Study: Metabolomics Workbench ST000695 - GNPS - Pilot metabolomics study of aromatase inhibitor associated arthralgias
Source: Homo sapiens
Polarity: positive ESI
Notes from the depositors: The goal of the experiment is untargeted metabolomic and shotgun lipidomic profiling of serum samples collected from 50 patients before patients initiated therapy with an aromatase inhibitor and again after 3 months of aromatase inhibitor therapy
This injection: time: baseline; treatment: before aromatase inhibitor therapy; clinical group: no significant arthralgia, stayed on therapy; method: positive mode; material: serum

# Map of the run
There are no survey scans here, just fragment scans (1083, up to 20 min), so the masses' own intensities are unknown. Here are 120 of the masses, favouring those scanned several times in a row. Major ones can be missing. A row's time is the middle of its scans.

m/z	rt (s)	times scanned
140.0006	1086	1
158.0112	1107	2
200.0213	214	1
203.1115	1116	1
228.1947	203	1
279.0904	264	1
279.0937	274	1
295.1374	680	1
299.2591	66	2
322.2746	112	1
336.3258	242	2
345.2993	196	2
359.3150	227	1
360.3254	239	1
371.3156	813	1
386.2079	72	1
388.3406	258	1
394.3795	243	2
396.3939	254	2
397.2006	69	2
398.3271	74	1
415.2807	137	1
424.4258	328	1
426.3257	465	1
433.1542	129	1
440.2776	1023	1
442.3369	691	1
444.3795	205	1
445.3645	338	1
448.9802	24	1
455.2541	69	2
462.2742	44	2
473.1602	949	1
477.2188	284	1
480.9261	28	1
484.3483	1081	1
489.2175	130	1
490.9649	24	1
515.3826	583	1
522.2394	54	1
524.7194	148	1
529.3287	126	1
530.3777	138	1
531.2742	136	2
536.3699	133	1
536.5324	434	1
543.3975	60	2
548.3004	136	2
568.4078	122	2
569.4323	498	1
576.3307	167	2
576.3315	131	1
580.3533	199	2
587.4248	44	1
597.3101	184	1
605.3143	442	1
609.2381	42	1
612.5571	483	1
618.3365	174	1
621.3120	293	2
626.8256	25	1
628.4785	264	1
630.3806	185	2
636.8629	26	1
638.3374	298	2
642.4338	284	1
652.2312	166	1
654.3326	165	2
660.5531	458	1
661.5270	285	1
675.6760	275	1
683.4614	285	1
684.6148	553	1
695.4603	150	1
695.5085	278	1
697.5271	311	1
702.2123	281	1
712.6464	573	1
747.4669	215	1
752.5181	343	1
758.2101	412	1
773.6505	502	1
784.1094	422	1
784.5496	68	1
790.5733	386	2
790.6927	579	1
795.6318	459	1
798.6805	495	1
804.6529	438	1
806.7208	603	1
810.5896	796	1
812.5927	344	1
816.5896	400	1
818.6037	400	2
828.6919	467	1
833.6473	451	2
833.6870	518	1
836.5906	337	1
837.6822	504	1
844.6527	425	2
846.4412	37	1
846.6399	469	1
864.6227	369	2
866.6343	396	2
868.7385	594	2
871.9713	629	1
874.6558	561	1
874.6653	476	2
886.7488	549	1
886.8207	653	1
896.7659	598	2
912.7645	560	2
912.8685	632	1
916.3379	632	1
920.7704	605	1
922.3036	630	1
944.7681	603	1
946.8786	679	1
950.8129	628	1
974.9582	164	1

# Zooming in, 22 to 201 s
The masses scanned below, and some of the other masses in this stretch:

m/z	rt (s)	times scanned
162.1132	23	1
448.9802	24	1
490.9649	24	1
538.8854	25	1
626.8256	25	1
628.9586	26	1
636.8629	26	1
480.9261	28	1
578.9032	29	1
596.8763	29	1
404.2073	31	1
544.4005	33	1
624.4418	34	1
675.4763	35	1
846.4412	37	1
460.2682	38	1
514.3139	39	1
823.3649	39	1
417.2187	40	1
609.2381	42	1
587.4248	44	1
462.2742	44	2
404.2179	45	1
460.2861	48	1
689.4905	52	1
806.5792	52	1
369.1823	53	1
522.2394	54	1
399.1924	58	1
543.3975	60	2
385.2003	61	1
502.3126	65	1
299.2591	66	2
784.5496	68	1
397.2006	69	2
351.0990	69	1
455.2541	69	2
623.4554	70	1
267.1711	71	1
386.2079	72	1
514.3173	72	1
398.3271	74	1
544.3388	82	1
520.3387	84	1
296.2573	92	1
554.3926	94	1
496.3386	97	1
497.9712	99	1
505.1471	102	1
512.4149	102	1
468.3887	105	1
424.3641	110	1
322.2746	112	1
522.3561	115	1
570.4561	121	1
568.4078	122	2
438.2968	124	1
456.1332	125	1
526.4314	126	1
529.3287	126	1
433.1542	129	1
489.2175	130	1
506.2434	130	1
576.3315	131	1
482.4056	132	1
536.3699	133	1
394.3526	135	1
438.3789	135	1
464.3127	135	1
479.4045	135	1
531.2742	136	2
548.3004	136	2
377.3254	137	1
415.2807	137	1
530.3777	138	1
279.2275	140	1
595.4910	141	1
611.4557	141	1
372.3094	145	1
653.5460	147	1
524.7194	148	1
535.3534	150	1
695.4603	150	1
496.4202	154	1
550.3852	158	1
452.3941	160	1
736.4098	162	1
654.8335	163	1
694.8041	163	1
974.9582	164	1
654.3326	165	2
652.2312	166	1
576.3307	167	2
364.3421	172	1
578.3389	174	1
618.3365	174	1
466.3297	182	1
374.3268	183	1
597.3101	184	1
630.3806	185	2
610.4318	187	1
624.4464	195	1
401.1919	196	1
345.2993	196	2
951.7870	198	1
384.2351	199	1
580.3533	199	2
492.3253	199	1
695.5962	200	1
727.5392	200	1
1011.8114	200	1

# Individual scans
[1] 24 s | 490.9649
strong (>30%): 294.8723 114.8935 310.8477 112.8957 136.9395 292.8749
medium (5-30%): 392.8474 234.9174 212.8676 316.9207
Reads as inorganic or metal-containing ion. (p = 0.80)

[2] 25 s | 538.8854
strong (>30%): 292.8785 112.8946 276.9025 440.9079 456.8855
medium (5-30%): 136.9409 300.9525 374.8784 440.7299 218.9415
Reads as inorganic or metal-containing ion. (p = 0.80)

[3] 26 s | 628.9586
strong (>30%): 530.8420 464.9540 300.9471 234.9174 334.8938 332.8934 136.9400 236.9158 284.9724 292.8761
Reads as inorganic or metal-containing ion. (p = 0.80)

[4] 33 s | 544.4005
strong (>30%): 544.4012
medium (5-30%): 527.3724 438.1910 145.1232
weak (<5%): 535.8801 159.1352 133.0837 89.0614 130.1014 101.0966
Tentative composition C26H58NO10+. The call may need more than this one scan.

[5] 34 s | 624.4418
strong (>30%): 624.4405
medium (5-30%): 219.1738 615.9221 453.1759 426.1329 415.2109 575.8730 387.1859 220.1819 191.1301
No confident formula. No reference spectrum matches.

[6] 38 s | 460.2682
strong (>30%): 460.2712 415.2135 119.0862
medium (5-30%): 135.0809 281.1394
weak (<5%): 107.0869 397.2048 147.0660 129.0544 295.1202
Tentative composition C26H38NO6+. (p = 0.59).
Peak assignments:
  119.0862 C9H11+
  135.0809 C9H11O+
  281.1394 C15H21O5+
  415.2135 C24H31O6+ (loss of C2H7N)
  460.2712 precursor

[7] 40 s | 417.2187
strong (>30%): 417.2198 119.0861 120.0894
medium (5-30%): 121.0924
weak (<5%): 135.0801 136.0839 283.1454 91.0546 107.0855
Fragments with one fitting formula: 119.0861 C9H11+. Formula candidates: C26H29N2O3+, score 0.13. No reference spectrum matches.

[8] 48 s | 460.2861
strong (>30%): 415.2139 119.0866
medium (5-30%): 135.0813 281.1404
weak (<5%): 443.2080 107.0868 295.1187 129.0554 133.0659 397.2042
Fragments with one fitting formula: 119.0866 C9H11+. Formula candidates: C30H38NO3+, score 0.42. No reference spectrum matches.

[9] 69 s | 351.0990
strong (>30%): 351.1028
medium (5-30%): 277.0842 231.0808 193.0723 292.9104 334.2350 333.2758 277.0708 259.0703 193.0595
Ion formula C19H20KO4+; adduct and structure open. Another ion of the same compound would help confirm this.

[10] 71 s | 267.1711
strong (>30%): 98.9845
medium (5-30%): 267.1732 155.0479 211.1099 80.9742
Best structure, with high confidence: Tributyl phosphate, CCCCOP(=O)(OCCCC)OCCCC (C12H27O4P, [M+H]+). (p = 0.92). Class: Organic phosphoric acids and derivatives.
Chance of each structure for C12H27O4P [M+H]+:
  Tributyl phosphate, CCCCOP(=O)(OCCCC)OCCCC (0.92)
  none of these (0.08)
Peak assignments:
  80.9742 H2O3P+
  98.9845 H4O4P+
  155.0479 C4H12O4P+
  211.1099 C8H20O4P+ from *OP(=O)(OCCCC)OCCCC
  267.1732 precursor

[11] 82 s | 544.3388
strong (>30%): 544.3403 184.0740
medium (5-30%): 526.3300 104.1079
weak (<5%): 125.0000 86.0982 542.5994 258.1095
LPC 20:4, C28H50NO7P, [M+H]+; lysophosphatidylcholine by its class-specific fragments.
Peak assignments:
  104.1079 C5H14NO+
  125.0000 C2H6O4P+
  184.0740 C5H15NO4P+
  526.3300 C28H49NO6P+ (loss of H2O)
  544.3403 precursor

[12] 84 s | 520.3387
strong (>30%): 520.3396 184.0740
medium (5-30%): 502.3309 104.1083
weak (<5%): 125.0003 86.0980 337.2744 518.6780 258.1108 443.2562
LPC 18:2, C26H50NO7P, [M+H]+; lysophosphatidylcholine by its class-specific fragments.
Peak assignments:
  104.1083 C5H14NO+
  125.0003 C2H6O4P+
  184.0740 C5H15NO4P+
  337.2744 C21H37O3+
  502.3309 C26H49NO6P+ (loss of H2O)
  520.3396 precursor

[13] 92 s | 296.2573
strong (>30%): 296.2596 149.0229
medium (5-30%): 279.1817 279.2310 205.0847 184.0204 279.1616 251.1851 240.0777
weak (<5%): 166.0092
Tentative composition C18H34NO2+. This scan alone may not settle the call.

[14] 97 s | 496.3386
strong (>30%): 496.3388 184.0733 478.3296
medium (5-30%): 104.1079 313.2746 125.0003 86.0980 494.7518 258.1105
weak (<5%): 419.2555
lysophosphatidylcholine; LPC 16:0; C24H50NO7P; [M+H]+.
Peak assignments:
  104.1079 C5H14NO+
  125.0003 C2H6O4P+
  184.0733 C5H15NO4P+
  258.1105 C8H21NO6P+
  313.2746 C19H37O3+
  419.2555 C21H40O6P+
  478.3296 C24H49NO6P+ (loss of H2O)
  496.3388 precursor

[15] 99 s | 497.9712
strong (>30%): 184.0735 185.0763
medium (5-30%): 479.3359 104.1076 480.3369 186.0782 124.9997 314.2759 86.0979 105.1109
Fragments with one fitting formula: 104.1076 C5H14NO+, 86.0979 C5H12N+. No confident formula. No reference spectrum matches.

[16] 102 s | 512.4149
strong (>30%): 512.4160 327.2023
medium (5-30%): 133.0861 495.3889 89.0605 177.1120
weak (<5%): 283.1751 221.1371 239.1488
Likely formula C26H54O8 ([M+NH4]+, ion C26H58NO8+). (p = 0.97). Class: Organooxygen compounds.
Chance of each structure for C26H54O8 [M+NH4]+:
  Dodecylheptaglycol, CCCCCCCCCCCCOCCOCCOCCOCCOCCOCCOCCO (0.18)
  CCCCCCCCCCC(C)OCCOCCOCCOCCOCCOCCOCCO (in silico) (0.07)
  CCCCCCCC(CCCC)OCCOCCOCCOCCOCCOCCOCCO (0.06)
  none of these (0.69)
Peak assignments:
  89.0605 C4H9O2+
  133.0861 C6H13O3+
  177.1120 C8H17O4+
  327.2023 C14H31O8+
  495.3889 C26H55O8+ (loss of NH3)
  512.4160 precursor

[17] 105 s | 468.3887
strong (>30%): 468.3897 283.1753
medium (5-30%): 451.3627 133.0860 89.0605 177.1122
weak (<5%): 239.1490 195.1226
Likely formula C24H50O7 ([M+NH4]+, ion C24H54NO7+). (p = 0.98). Class: Organooxygen compounds.
Chance of each structure for C24H50O7 [M+NH4]+:
  Hexaethylene glycol monododecyl ether, CCCCCCCCCCCCOCCOCCOCCOCCOCCOCCO (0.45)
  CCCCCCCCCCC(C)OCCOCCOCCOCCOCCOCCO (in silico) (0.04)
  CCCCCCCC(CCCC)OCCOCCOCCOCCOCCOCCO (0.03)
  none of these (0.48)
Peak assignments:
  283.1753 C12H27O7+
  451.3627 C24H51O7+ (loss of NH3)
  468.3897 precursor

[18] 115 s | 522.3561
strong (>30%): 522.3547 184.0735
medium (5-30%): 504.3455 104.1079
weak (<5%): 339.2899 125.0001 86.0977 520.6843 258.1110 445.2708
lysophosphatidylcholine; LPC 18:1; C26H52NO7P; [M+H]+. The chain is known only by its carbons and double bonds.
Peak assignments:
  86.0977 C5H12N+
  104.1079 C5H14NO+
  125.0001 C2H6O4P+
  184.0735 C5H15NO4P+
  339.2899 C21H39O3+
  504.3455 C26H51NO6P+ (loss of H2O)
  522.3547 precursor

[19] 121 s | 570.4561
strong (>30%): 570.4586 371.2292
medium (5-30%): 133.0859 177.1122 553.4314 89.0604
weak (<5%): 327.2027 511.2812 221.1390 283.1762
Likely formula C29H60O9 ([M+NH4]+, ion C29H64NO9+). (p = 0.96). Class: Organooxygen compounds.
Chance of each structure for C29H60O9 [M+NH4]+:
  CCCCCCCCCCCC(C)OCCOCCOCCOCCOCCOCCOCCOCCO (0.23)
  CCCCCCCCCCCCCOCCOCCOCCOCCOCCOCCOCCOCCO (0.06)
  CCCCCCC(CCCCCC)OCCOCCOCCOCCOCCOCCOCCOCCO (in silico) (0.03)
  none of these (0.68)
Peak assignments:
  89.0604 C4H9O2+
  133.0859 C6H13O3+
  177.1122 C8H17O4+
  327.2027 C14H31O8+
  371.2292 C16H35O9+
  553.4314 C29H61O9+ (loss of NH3)
  570.4586 precursor

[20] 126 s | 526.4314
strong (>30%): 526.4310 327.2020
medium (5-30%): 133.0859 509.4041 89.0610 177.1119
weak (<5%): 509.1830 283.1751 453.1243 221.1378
Likely formula C27H56O8 ([M+NH4]+, ion C27H60NO8+). (p = 0.92).
Peak assignments:
  327.2020 C14H31O8+
  509.4041 C27H57O8+ (loss of NH3)
  526.4310 precursor

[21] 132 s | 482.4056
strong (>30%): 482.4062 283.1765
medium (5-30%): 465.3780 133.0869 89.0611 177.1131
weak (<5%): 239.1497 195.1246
Likely formula C25H52O7 ([M+NH4]+, ion C25H56NO7+). (p = 0.94). Class: Organooxygen compounds.
Chance of each structure for C25H52O7 [M+NH4]+:
  CCCCCCCCCCCCCOCCOCCOCCOCCOCCOCCO (0.22)
  CCCCCCCCCCCC(C)OCCOCCOCCOCCOCCOCCO (in silico) (0.10)
  none of these (0.68)
Peak assignments:
  283.1765 C12H27O7+
  465.3780 C25H53O7+ (loss of NH3)
  482.4062 precursor

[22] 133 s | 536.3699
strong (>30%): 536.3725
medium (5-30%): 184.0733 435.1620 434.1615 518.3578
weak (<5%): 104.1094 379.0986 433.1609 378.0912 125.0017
Likely the lipid LPC 19:1 (C27H54NO7P, [M+H]+).

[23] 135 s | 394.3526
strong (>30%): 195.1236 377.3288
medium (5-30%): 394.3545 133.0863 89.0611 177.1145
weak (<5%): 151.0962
Likely formula C21H44O5 ([M+NH4]+, ion C21H48NO5+). (p = 0.95). Class: Organooxygen compounds.
Chance of each structure for C21H44O5 [M+NH4]+:
  2-[2-[2-(2-tridecoxyethoxy)ethoxy]ethoxy]ethanol, CCCCCCCCCCCCCOCCOCCOCCOCCO (0.26)
  2-[2-[2-[2-(11-methyldodecoxy)ethoxy]ethoxy]ethoxy]ethanol, CC(C)CCCCCCCCCCOCCOCCOCCOCCO (0.03)
  none of these (0.71)
Peak assignments:
  195.1236 C8H19O5+
  377.3288 C21H45O5+ (loss of NH3)
  394.3545 precursor

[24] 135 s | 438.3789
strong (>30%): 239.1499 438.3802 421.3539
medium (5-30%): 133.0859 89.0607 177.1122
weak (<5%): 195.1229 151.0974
Likely formula C23H48O6 ([M+NH4]+, ion C23H52NO6+). (p = 0.98). Class: Organooxygen compounds.
Chance of each structure for C23H48O6 [M+NH4]+:
  2-[2-[2-[2-(2-tridecoxyethoxy)ethoxy]ethoxy]ethoxy]ethanol, CCCCCCCCCCCCCOCCOCCOCCOCCOCCO (0.20)
  CCCCCCCCCCCC(C)OCCOCCOCCOCCOCCO (in silico) (0.08)
  CC(C)CC(C)CCCC(C)CCOCCOCCOCCOCCOCCO (0.03)
  none of these (0.69)
Peak assignments:
  239.1499 C10H23O6+
  421.3539 C23H49O6+ (loss of NH3)
  438.3802 precursor

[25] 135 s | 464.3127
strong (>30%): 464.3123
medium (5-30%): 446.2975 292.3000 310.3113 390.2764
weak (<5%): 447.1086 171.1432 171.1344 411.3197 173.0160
Ion formula C23H47NO6P+; adduct and structure open. (p = 0.95). Class: Glycerophospholipids. This scan alone may not settle the call.
Peak assignments:
  292.3000 C20H38N+
  310.3113 C20H40NO+
  390.2764 C20H41NO4P+ (loss of C3H6O2)
  464.3123 precursor

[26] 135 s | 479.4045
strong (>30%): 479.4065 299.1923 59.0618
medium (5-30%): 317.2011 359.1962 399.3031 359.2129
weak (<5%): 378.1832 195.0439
Ion formula C25H55N2O6+; adduct and structure open. Another ion of the same compound would help confirm this.

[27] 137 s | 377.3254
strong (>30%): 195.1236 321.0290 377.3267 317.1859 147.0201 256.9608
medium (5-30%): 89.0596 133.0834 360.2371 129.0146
Comes out with scan 23, and together they fit one molecule, C21H44O5, as [M+NH4]+ there and [M+H]+ here. Tentatively 2-[2-[2-(2-tridecoxyethoxy)ethoxy]ethoxy]ethanol, CCCCCCCCCCCCCOCCOCCOCCOCCO or a related isomer (C21H44O5, [M+H]+).

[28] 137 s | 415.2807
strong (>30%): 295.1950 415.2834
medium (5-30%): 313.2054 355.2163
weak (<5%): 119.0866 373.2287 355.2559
Elutes with scan 27, and together they fit one molecule, C21H44O5, as [M+H]+ there and [M+K]+ here. So this ion is probably C21H44KO5+.

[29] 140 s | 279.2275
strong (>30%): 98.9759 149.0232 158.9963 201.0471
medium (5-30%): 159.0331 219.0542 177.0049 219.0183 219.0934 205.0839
Tentative composition C16H32NaO2+. Another ion of the same compound would help confirm this. Much of the strong signal is not assigned to this ion.

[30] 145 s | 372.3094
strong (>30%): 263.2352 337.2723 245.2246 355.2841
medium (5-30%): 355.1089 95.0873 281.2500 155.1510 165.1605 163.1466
Likely the lipid MG 18:2 (C21H38O4, [M+NH4]+). This scan alone may not settle the call. (p = 0.88).
Peak assignments:
  263.2352 C18H31O+
  281.2500 C18H33O2+ (loss of C3H9NO2)
  337.2723 C21H37O3+ (loss of H2O + NH3)
  355.2841 C21H39O4+ (loss of NH3)

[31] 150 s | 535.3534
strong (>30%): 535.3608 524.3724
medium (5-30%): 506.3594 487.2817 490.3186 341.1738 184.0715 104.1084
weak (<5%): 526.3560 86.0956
Fragments with one fitting formula: 104.1084 C5H14NO+, 86.0956 C5H12N+. No confident formula. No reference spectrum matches.

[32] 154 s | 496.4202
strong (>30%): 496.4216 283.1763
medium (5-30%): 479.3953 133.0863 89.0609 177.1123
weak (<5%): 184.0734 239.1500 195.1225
Likely formula C26H54O7 ([M+NH4]+, ion C26H58NO7+). (p = 0.99). Class: Organooxygen compounds.
Peak assignments:
  283.1763 C12H27O7+
  479.3953 C26H55O7+ (loss of NH3)
  496.4216 precursor

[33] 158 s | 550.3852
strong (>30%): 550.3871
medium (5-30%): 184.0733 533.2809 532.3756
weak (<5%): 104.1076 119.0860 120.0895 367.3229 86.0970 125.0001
LPC 20:1, C28H56NO7P, [M+H]+; lysophosphatidylcholine by its class-specific fragments.
Peak assignments:
  86.0970 C5H12N+
  104.1076 C5H14NO+
  119.0860 C9H11+
  184.0733 C5H15NO4P+
  367.3229 C23H43O3+
  532.3756 C28H55NO6P+ (loss of H2O)
  550.3871 precursor

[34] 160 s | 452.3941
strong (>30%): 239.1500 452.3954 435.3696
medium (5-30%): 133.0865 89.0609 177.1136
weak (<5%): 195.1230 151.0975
Likely formula C24H50O6 ([M+NH4]+, ion C24H54NO6+). (p = 0.98). Class: Organooxygen compounds.
Chance of each structure for C24H50O6 [M+NH4]+:
  CCCCCCCCCCCCCCOCCOCCOCCOCCOCCO (0.43)
  CCCCCCCCCCCCC(C)OCCOCCOCCOCCOCCO (in silico) (0.05)
  none of these (0.52)
Peak assignments:
  239.1500 C10H23O6+
  435.3696 C24H51O6+ (loss of NH3)
  452.3954 precursor

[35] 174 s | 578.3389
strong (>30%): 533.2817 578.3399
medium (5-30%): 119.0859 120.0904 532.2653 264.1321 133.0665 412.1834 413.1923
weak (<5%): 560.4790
Losses from the precursor: C2H7N to 533.2817. Fragments with one fitting formula: 119.0859 C9H11+. No confident formula. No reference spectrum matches.

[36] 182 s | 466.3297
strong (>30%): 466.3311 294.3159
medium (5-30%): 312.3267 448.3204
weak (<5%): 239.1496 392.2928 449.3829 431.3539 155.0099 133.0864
Likely formula C23H48NO6P ([M+H]+, ion C23H49NO6P+). (p = 0.97). Class: Glycerophospholipids.
Peak assignments:
  294.3159 C20H40N+
  312.3267 C20H42NO+
  392.2928 C20H43NO4P+ (loss of C3H6O2)
  448.3204 C23H47NO5P+ (loss of H2O)
  466.3311 precursor

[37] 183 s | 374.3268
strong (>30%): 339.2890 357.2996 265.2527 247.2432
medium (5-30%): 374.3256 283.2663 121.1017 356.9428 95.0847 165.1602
Likely the lipid MG 18:1 (C21H40O4, [M+NH4]+). (p = 0.90).
Peak assignments:
  95.0847 C7H11+
  121.1017 C9H13+
  247.2432 C18H31+
  265.2527 C18H33O+
  339.2890 C21H39O3+ (loss of H2O + NH3)
  357.2996 C21H41O4+ (loss of NH3)
  374.3256 precursor

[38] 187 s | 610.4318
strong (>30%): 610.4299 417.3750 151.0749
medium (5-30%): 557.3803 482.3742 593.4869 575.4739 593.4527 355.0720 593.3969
Likely formula C34H56O8 ([M+NH4]+, ion C34H60NO8+). (p = 0.95). Class: Prenol lipids.
Chance of each structure for C34H56O8 [M+NH4]+:
  Cc1c(OC2OC(C(=O)O)C(O)C(O)C2O)cc2c(c1C)OC(C)(CCCC(C)CCCC(C)CCCC(C)C)CC2 (in silico) (0.19)
  none of these (0.81)
Peak assignments:
  151.0749 C9H11O2+
  417.3750 C28H49O2+
  557.3803 C34H53O6+ (loss of 2 H2O + NH3)
  610.4299 precursor

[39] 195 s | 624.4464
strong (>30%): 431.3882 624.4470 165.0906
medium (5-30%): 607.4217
Likely formula C35H58O8 ([M+NH4]+, ion C35H62NO8+). (p = 1.00). Class: Prenol lipids.
Chance of each structure for C35H58O8 [M+NH4]+:
  Cc1c(C)c2c(c(C)c1OC1OC(C(=O)O)C(O)C(O)C1O)CCC(C)(CCCC(C)CCCC(C)CCCC(C)C)O2 (in silico) (0.23)
  none of these (0.77)
Peak assignments:
  165.0906 C10H13O2+
  431.3882 C29H51O2+
  607.4217 C35H59O8+ (loss of NH3)
  624.4470 precursor

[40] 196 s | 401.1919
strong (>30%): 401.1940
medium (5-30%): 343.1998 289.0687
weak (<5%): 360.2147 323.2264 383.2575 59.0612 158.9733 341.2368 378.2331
Tentative composition C21H30NaO6+.

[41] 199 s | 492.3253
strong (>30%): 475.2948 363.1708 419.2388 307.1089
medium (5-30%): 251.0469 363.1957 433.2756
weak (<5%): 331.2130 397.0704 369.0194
Likely formula C28H43O4P ([M+NH4]+, ion C28H47NO4P+). (p = 0.94). Class: Organic phosphoric acids and derivatives.
Chance of each structure for C28H43O4P [M+NH4]+:
  bis(2,4-ditert-butylphenyl) hydrogen phosphate, CC(C)(C)c1ccc(OP(=O)(O)Oc2ccc(C(C)(C)C)cc2C(C)(C)C)c(C(C)(C)C)c1 (0.43)
  none of these (0.57)
Peak assignments:
  251.0469 C12H12O4P+
  307.1089 C16H20O4P+
  363.1708 C20H28O4P+
  419.2388 C24H36O4P+ (loss of C4H11N)
  475.2948 C28H44O4P+ (loss of NH3)

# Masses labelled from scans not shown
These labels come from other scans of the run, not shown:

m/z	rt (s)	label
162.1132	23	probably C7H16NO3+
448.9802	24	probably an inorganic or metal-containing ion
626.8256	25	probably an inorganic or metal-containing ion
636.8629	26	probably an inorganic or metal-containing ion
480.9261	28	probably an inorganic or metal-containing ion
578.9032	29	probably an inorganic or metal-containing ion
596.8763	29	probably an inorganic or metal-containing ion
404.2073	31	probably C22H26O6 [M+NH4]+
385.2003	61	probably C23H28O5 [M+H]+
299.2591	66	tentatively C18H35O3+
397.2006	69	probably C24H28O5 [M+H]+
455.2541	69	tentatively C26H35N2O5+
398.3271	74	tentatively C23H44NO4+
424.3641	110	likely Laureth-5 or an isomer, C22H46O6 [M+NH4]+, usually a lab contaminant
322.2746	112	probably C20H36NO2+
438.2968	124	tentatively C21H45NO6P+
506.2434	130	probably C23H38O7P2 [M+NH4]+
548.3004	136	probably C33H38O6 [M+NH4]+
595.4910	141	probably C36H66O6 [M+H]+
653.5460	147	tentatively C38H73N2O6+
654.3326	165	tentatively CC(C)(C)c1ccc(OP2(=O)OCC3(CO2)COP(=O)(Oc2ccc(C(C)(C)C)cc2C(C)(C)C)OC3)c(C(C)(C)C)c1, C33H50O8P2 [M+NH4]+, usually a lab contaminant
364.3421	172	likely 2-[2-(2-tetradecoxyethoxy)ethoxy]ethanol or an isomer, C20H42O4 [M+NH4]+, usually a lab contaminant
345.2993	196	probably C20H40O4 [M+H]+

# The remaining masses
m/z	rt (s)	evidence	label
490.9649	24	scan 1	probably an inorganic or metal-containing ion
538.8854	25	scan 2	probably an inorganic or metal-containing ion
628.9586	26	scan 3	probably an inorganic or metal-containing ion
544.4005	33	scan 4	tentatively C26H58NO10+
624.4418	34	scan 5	unknown
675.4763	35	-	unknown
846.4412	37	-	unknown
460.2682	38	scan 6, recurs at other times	tentatively C26H38NO6+ (perhaps background, or a peak's tail)
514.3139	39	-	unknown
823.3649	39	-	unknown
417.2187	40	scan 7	unknown
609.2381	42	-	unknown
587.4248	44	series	likely an ethoxylated polymer, in a series 44.026 Da apart in neutral mass
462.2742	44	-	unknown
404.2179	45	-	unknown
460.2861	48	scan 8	unknown
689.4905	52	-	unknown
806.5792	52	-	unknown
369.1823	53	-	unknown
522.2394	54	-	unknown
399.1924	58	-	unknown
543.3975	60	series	likely an ethoxylated polymer, in a series 44.026 Da apart in neutral mass
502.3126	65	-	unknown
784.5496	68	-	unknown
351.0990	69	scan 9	probably C19H20KO4+
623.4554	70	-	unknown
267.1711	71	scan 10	Tributyl phosphate, C12H27O4P [M+H]+, usually a lab contaminant
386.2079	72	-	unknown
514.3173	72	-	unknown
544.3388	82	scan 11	LPC 20:4, C28H50NO7P [M+H]+
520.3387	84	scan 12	LPC 18:2, C26H50NO7P [M+H]+
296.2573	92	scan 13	tentatively C18H34NO2+
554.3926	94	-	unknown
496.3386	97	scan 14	LPC 16:0, C24H50NO7P [M+H]+
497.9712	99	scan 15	unknown
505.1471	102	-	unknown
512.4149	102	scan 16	probably C26H54O8 [M+NH4]+, in a PEG-type series, so probably a contaminant
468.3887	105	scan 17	probably C24H50O7 [M+NH4]+, in a PEG-type series, so probably a contaminant
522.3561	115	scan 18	LPC 18:1, C26H52NO7P [M+H]+
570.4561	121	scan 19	probably C29H60O9 [M+NH4]+, in a PEG-type series, so probably a contaminant
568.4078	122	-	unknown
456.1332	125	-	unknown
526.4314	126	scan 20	probably C27H56O8 [M+NH4]+, in a PEG-type series, so probably a contaminant
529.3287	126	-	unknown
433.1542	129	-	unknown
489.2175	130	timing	probably [M+H]+ of the molecule that gives 506.2434 (C23H38O7P2)
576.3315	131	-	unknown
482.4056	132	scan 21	probably C25H52O7 [M+NH4]+, in a PEG-type series, so probably a contaminant
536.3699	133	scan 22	likely LPC 19:1, C27H54NO7P [M+H]+
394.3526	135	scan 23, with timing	probably [M+NH4]+ of the molecule that gives 377.3254 (C21H44O5), usually a lab contaminant
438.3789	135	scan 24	probably C23H48O6 [M+NH4]+, in a PEG-type series, so probably a contaminant
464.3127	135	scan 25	probably C23H47NO6P+
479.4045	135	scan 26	probably C25H55N2O6+
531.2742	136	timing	probably [M+H]+ of the molecule that gives 548.3004 (C33H38O6)
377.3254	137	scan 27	tentatively 2-[2-[2-(2-tridecoxyethoxy)ethoxy]ethoxy]ethanol or an isomer, C21H44O5 [M+H]+, usually a lab contaminant
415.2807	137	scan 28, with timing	probably [M+K]+ of the molecule that gives 377.3254 (C21H44O5), usually a lab contaminant
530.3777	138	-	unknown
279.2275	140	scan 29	tentatively C16H32NaO2+ (the spectrum may be mixed)
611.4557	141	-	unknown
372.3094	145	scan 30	likely MG 18:2, C21H38O4 [M+NH4]+
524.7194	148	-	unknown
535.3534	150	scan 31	unknown
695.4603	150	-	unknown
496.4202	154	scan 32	probably C26H54O7 [M+NH4]+, in a PEG-type series, so probably a contaminant
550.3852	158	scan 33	LPC 20:1, C28H56NO7P [M+H]+
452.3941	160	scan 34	probably C24H50O6 [M+NH4]+, in a PEG-type series, so probably a contaminant
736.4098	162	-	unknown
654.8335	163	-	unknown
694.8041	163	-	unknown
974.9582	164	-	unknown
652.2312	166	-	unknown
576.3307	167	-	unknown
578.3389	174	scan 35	unknown
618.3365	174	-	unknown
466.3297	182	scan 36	probably C23H48NO6P [M+H]+
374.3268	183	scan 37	likely MG 18:1, C21H40O4 [M+NH4]+
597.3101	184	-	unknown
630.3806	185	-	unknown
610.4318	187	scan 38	probably C34H56O8 [M+NH4]+
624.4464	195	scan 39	probably C35H58O8 [M+NH4]+
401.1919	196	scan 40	tentatively C21H30NaO6+
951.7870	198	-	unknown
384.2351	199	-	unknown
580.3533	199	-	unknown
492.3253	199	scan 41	probably C28H43O4P [M+NH4]+
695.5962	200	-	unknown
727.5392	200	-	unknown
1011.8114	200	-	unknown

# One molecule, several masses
- At 130 s, 2 masses probably come from one molecule, C23H38O7P2: 506.2434 [M+NH4]+ and 489.2175 [M+H]+.
- At 136 s, 2 masses probably come from one molecule, C33H38O6: 548.3004 [M+NH4]+ and 531.2742 [M+H]+.
- At 137 s, 3 masses probably come from one molecule, tentatively 2-[2-[2-(2-tridecoxyethoxy)ethoxy]ethoxy]ethanol or an isomer (C21H44O5), usually a lab contaminant: 377.3254 [M+H]+, 394.3526 [M+NH4]+ and 415.2807 [M+K]+.